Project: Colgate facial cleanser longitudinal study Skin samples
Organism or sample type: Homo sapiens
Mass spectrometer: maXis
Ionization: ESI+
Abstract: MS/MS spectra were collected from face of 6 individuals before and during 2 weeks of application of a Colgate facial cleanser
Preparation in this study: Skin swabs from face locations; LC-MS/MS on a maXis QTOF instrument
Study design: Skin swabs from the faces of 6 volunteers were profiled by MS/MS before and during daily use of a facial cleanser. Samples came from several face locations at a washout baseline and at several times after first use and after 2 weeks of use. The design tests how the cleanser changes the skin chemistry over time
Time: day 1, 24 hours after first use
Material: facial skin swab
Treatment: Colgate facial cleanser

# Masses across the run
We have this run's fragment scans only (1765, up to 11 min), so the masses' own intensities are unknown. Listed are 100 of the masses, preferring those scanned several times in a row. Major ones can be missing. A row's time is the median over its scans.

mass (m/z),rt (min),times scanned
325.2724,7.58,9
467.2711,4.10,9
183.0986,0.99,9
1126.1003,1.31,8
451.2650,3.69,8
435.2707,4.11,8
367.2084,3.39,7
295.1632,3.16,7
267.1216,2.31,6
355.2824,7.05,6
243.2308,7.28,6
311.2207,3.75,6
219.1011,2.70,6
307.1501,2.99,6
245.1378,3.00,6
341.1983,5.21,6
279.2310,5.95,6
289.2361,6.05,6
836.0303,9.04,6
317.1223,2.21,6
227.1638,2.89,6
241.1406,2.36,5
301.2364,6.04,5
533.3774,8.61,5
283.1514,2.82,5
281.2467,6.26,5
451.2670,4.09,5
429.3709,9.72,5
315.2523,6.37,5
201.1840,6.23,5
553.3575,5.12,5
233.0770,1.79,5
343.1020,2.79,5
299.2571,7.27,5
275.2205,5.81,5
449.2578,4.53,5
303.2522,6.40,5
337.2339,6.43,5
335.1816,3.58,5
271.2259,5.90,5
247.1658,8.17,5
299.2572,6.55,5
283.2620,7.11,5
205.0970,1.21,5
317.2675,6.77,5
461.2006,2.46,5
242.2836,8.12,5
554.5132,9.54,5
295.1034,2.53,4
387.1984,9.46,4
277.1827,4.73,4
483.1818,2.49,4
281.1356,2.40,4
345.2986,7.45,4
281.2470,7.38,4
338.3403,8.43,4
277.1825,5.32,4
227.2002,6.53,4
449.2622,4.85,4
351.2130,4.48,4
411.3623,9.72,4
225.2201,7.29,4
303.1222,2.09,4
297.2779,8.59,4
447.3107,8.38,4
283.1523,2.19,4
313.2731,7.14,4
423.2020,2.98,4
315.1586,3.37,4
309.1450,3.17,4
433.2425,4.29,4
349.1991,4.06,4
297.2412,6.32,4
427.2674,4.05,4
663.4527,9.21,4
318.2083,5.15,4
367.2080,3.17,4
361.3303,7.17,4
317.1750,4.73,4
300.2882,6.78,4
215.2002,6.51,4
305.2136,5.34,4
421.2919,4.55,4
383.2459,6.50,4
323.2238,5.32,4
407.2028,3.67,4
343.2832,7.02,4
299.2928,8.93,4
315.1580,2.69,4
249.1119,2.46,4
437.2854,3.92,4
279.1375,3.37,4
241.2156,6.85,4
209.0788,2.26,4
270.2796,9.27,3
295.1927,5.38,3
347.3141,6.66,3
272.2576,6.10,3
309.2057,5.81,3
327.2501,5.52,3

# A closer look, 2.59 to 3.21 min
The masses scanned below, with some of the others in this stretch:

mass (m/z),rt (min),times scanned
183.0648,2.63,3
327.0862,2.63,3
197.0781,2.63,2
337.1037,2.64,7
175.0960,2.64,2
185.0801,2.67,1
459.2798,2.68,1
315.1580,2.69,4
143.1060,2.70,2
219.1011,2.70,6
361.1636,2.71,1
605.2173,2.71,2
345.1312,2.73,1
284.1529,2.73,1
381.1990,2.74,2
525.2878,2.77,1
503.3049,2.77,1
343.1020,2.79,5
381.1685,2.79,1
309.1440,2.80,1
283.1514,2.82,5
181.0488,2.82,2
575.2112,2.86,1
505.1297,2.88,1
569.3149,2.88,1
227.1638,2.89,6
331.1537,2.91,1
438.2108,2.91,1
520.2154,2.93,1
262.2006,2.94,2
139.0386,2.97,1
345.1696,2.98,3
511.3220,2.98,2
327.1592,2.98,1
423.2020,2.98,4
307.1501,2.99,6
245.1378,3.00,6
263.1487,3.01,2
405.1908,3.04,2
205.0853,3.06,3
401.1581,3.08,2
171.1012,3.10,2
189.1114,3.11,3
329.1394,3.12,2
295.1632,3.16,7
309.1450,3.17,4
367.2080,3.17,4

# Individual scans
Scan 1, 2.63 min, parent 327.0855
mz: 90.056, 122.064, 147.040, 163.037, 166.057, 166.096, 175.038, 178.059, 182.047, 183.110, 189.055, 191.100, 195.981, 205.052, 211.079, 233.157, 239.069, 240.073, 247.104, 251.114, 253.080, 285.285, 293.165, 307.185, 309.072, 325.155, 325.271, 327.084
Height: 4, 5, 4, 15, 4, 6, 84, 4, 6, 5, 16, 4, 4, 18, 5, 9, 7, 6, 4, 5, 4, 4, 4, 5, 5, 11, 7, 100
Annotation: The ion is C18H15O6+. Confidence 0.94.
Peak assignments: m/z 327.084 C18H15O6+ precursor; m/z 239.069 C15H11O3+; m/z 189.055 C11H9O3+; m/z 175.038 C10H7O3+; m/z 163.037 C9H7O3+

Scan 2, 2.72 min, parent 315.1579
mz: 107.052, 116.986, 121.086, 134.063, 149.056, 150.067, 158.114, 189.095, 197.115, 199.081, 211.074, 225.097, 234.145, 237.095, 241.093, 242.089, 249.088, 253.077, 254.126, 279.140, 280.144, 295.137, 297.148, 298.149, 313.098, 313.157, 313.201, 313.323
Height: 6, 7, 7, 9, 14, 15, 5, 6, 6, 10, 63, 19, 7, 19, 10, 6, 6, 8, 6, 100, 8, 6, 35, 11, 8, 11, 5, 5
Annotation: Likely formula C19H22O4 ([M+H]+, ion C19H23O4+).

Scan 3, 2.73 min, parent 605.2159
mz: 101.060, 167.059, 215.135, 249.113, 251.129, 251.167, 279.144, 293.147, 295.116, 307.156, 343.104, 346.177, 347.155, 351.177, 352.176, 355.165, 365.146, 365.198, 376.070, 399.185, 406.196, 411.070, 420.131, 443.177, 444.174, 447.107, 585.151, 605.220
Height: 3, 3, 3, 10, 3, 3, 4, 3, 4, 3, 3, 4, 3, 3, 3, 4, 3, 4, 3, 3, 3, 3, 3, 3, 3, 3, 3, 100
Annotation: [M+Na]+ of C28H38O13; a weak lead is Lyoniresinol 9'-glucoside, COc1cc(C2c3c(cc(OC)c(O)c3OC)CC(CO)C2COC2OC(CO)C(O)C(O)C2O)cc(OC)c1O or something close to it. This scan alone may not settle the call. Confidence 0.51.
Peak assignments: m/z 605.220 C28H38NaO13+ precursor; m/z 447.107 C16H24NaO13+; m/z 443.177 C17H31O13+; m/z 399.185 C16H31O11+; m/z 365.198 C20H29O6+; m/z 365.146 C15H25O10+; m/z 347.155 C12H27O11+; m/z 343.104 C15H19O9+; m/z 279.144 C12H23O7+; m/z 251.129 C14H19O4+; m/z 249.113 C14H17O4+; m/z 101.060 C5H9O2+

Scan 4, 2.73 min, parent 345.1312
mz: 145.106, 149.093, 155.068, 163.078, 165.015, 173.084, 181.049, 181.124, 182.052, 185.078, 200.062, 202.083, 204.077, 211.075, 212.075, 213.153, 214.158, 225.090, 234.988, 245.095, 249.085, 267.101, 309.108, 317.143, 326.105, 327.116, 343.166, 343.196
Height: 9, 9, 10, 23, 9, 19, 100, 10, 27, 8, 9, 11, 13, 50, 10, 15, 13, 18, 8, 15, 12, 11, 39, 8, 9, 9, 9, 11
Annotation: Likely formula C19H20O6 ([M+H]+, ion C19H21O6+). This scan alone may not settle the call. Confidence 0.72.
Peak assignments: m/z 267.101 C17H15O3+; m/z 245.095 C18H13O+; m/z 225.090 C15H13O2+; m/z 211.075 C14H11O2+; m/z 181.049 C9H9O4+

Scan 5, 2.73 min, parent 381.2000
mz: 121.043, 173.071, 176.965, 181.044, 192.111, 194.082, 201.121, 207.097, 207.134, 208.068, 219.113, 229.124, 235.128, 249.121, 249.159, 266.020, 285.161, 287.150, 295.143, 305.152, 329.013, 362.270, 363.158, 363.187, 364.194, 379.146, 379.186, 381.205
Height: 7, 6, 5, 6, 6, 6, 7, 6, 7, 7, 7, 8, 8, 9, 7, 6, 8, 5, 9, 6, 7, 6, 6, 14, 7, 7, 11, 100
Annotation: Neutral losses: H2O to 363.187, C5H8O4 to 249.159. Formula: undetermined. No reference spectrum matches.

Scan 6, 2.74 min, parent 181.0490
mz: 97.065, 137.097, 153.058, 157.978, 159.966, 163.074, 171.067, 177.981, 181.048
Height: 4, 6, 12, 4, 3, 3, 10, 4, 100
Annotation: Best ion formula, uncertain: C9H9O4+.

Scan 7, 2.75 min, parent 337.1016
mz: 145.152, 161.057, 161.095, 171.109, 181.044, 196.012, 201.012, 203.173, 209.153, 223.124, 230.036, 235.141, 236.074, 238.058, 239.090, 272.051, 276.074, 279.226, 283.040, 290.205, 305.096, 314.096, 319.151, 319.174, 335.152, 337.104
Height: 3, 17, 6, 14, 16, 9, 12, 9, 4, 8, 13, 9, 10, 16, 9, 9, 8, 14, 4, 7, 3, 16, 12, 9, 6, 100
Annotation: Best ion formula, uncertain: C18H18NaO5+. This ion alone may not settle the call.

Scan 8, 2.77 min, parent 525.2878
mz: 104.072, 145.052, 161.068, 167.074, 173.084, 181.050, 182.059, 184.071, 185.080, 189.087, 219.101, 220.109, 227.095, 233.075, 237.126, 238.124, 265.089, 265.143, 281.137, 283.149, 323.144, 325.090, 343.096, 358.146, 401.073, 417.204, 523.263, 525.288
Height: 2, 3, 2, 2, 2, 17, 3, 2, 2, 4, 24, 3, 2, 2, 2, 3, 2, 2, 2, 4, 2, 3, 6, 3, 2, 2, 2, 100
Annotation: [M+Na]+ of C22H46O12, probably undecaethylene glycol, OCCOCCOCCOCCOCCOCCOCCOCCOCCOCCOCCO. This ion alone may not settle the call. Confidence 0.76.
Peak assignments: m/z 525.288 C22H46NaO12+ precursor; m/z 265.089 C8H18NaO8+; m/z 219.101 C13H15O3+; m/z 185.080 C9H13O4+; m/z 181.050 C9H9O4+

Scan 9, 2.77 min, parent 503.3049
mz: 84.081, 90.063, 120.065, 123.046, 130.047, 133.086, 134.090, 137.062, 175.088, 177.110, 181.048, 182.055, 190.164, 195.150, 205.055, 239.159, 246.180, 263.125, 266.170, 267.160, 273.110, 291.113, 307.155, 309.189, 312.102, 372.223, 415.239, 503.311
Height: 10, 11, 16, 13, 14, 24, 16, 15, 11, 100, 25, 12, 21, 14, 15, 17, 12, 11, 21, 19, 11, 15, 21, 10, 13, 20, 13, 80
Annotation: Comes out with scan 8, and the two masses fit one molecule, C22H46O12, as [M+Na]+ there and [M+H]+ here. From this scan alone: By mass alone: 120.065 C4H10NO3+, 84.081 C5H10N+. Formula: undetermined. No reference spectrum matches.

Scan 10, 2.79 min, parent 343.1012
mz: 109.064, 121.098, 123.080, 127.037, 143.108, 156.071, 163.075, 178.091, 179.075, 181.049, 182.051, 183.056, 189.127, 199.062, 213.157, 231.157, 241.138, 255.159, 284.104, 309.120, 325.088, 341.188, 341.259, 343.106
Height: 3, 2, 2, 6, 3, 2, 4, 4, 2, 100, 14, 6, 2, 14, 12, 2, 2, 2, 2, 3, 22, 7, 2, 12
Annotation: Likely formula C15H18O9 ([M+H]+, ion C15H19O9+). This scan alone may not settle the call. Confidence 0.78.
Peak assignments: m/z 181.049 C9H9O4+

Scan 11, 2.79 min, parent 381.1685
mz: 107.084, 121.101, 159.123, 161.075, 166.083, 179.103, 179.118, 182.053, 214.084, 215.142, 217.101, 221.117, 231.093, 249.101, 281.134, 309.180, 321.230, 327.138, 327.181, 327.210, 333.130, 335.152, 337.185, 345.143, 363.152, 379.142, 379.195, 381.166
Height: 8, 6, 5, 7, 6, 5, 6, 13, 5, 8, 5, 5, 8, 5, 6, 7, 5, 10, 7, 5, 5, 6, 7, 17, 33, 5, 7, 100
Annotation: Neutral losses: 3 H2O to 327.138. By mass alone: 121.101 C9H13+. Formula: undetermined. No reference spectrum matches.

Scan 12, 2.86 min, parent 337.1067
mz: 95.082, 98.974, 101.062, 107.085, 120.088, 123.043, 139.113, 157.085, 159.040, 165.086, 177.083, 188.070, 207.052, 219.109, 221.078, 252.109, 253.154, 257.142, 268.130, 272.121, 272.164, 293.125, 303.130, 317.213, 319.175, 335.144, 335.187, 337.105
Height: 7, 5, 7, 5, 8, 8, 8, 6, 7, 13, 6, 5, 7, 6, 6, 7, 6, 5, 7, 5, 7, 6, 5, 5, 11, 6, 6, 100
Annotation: Best ion formula, uncertain: C18H18NaO5+. This ion alone may not settle the call.

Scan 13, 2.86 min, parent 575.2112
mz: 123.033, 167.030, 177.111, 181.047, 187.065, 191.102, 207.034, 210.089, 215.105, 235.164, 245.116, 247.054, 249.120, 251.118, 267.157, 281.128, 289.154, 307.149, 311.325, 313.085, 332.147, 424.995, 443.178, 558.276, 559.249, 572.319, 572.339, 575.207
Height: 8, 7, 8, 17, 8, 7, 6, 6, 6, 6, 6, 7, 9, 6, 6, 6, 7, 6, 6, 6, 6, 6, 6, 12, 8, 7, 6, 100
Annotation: Best ion formula, uncertain: C27H36NaO12+. This scan alone may not settle the call.

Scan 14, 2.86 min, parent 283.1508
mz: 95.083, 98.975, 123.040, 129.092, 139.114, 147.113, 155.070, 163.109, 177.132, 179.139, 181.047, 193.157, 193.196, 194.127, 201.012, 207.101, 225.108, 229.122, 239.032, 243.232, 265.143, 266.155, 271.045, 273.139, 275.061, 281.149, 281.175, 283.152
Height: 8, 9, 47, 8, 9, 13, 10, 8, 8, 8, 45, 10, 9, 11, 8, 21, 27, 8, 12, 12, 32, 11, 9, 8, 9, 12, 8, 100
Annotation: Best ion formula, uncertain: C15H23O5+. This scan alone may not settle the call.

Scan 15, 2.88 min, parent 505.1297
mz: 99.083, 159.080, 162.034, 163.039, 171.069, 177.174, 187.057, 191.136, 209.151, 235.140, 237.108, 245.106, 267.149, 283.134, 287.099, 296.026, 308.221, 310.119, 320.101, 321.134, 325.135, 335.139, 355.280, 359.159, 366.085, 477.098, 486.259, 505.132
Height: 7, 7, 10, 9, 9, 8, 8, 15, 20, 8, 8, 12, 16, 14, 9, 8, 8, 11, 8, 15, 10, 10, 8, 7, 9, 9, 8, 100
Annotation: Best ion formula, uncertain: C22H26NaO12+. This scan alone may not settle the call.

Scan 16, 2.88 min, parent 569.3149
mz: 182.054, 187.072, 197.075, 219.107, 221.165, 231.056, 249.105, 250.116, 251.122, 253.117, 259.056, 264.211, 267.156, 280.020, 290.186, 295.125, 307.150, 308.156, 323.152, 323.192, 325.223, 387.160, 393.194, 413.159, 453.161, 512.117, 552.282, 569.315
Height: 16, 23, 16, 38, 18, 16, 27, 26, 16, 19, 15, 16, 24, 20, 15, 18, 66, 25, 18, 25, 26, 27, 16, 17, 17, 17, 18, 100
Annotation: The ion is C24H50NaO13+. This ion alone may not settle the call.

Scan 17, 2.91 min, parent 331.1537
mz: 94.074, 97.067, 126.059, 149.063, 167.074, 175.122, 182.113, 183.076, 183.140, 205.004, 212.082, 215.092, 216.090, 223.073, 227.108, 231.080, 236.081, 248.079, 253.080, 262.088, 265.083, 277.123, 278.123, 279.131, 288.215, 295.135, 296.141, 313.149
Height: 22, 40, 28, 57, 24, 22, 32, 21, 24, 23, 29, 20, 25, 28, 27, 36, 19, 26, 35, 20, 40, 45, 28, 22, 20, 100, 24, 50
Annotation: Likely formula C19H22O5 ([M+H]+, ion C19H23O5+). Much of the strong signal is not assigned to this ion.

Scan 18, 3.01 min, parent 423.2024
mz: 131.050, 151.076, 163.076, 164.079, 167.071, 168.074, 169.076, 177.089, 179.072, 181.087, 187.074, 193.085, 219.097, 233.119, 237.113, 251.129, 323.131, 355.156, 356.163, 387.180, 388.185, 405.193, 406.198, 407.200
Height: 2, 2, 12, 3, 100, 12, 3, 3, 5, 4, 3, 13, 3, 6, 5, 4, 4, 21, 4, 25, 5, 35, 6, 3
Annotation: [M+H]+ of C22H30O8; best candidate, uncertain: 5,5'-Dimethoxysecoisolariciresinol, COc1cc(CC(CO)C(CO)Cc2cc(OC)c(O)c(OC)c2)cc(OC)c1O. Confidence 0.58.
Structure candidates for C22H30O8 [M+H]+, most likely first: 5,5'-Dimethoxysecoisolariciresinol, COc1cc(CC(CO)C(CO)Cc2cc(OC)c(O)c(OC)c2)cc(OC)c1O, p=0.58; none of these, p=0.42
Peak assignments: m/z 405.193 C22H29O7+; m/z 387.180 C22H27O6+; m/z 355.156 C21H23O5+; m/z 251.129 C14H19O4+; m/z 237.113 C13H17O4+; m/z 193.085 C11H13O3+; m/z 181.087 C10H13O3+; m/z 167.071 C9H11O3+; m/z 163.076 C10H11O2+

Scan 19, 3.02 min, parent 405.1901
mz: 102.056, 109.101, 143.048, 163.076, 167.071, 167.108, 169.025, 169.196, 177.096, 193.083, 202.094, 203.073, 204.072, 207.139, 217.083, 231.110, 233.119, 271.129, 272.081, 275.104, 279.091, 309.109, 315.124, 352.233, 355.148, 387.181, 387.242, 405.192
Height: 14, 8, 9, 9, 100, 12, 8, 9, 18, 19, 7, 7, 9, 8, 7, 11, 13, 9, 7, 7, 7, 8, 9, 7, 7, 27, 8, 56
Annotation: Appears at about the same time as scan 18, and the two masses fit one molecule, C22H30O8, as [M+H]+ there and [M+H-H2O]+ here. That would make the ion C22H29O7+.
Peak assignments: m/z 405.192 C22H29O7+ precursor; m/z 387.181 C22H27O6+; m/z 315.124 C18H19O5+; m/z 309.109 C19H17O4+; m/z 275.104 C19H15O2+; m/z 233.119 C14H17O3+; m/z 207.139 C13H19O2+; m/z 167.071 C9H11O3+; m/z 163.076 C10H11O2+; m/z 143.048 C10H7O+; m/z 109.101 C8H13+

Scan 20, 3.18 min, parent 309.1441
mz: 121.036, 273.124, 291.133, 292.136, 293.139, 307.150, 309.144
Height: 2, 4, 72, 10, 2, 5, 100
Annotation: Likely formula C15H20N2O5 ([M+H]+, ion C15H21N2O5+). Confidence 0.83.
Peak assignments: m/z 309.144 C15H21N2O5+ precursor; m/z 291.133 C15H19N2O4+; m/z 273.124 C15H17N2O3+

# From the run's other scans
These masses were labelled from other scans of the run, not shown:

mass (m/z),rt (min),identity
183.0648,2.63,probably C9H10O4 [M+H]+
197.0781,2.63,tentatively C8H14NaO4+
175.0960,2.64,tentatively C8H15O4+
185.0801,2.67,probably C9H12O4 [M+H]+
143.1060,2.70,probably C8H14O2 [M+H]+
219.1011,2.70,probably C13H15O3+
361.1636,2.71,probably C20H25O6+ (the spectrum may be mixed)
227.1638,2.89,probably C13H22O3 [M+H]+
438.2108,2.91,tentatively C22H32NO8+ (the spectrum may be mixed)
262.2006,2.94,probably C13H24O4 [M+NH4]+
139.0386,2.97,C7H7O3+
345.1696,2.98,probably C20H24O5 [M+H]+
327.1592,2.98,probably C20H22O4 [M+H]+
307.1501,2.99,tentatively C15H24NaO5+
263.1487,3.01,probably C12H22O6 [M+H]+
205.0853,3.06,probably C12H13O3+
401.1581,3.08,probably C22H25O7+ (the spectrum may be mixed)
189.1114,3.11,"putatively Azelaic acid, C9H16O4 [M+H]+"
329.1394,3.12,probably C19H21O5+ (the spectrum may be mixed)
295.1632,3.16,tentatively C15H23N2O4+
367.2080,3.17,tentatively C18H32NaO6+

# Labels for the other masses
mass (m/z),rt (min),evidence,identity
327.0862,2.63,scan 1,C18H15O6+
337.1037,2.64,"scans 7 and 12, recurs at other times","tentatively C18H18NaO5+ (perhaps background, or a peak's tail)"
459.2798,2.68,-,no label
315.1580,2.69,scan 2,probably C19H22O4 [M+H]+
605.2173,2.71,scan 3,"tentatively Lyoniresinol 9'-glucoside or an isomer, C28H38O13 [M+Na]+"
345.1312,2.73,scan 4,probably C19H20O6 [M+H]+
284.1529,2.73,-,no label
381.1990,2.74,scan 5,no label
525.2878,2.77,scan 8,"likely undecaethylene glycol, C22H46O12 [M+Na]+, usually a lab contaminant"
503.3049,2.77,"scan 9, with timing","probably [M+H]+ of the molecule that gives 525.2878 (likely undecaethylene glycol), usually a lab contaminant"
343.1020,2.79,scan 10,probably C15H18O9 [M+H]+
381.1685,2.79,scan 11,no label
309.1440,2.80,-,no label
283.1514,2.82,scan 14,tentatively C15H23O5+
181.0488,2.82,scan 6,tentatively C9H9O4+
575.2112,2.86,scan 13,tentatively C27H36NaO12+
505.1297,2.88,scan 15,tentatively C22H26NaO12+
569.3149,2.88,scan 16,probably C24H50NaO13+
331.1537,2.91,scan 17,probably C19H22O5 [M+H]+ (the spectrum may be mixed)
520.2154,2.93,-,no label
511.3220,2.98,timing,probably [2M+Na]+ of the molecule that gives 262.2006 (C13H24O4)
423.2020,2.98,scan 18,"tentatively 5,5'-Dimethoxysecoisolariciresinol, C22H30O8 [M+H]+"
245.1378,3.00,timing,probably [M+H-H2O]+ of the molecule that gives 263.1487 (C12H22O6)
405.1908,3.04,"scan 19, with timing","probably [M+H-H2O]+ of the molecule that gives 423.2020 (tentatively 5,5'-Dimethoxysecoisolariciresinol)"
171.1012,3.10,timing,probably [M+H-H2O]+ of the molecule that gives 189.1114 (putatively Azelaic acid)
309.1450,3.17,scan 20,probably C15H20N2O5 [M+H]+

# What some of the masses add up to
- At 2.77 min, 2 masses probably come from one molecule, likely undecaethylene glycol (C22H46O12), usually a lab contaminant: 525.2878 [M+Na]+ and 503.3049 [M+H]+.
- At 2.94 min, 2 masses probably come from one molecule, C13H24O4: 262.2006 [M+NH4]+ and 511.3220 [2M+Na]+.
- At 2.98 min, 2 masses probably come from one molecule, tentatively 5,5'-Dimethoxysecoisolariciresinol (C22H30O8): 423.2020 [M+H]+ and 405.1908 [M+H-H2O]+.
- At 3.01 min, 2 masses probably come from one molecule, C12H22O6: 263.1487 [M+H]+ and 245.1378 [M+H-H2O]+.
- At 3.11 min, 2 masses probably come from one molecule, putatively Azelaic acid (C9H16O4): 189.1114 [M+H]+ and 171.1012 [M+H-H2O]+.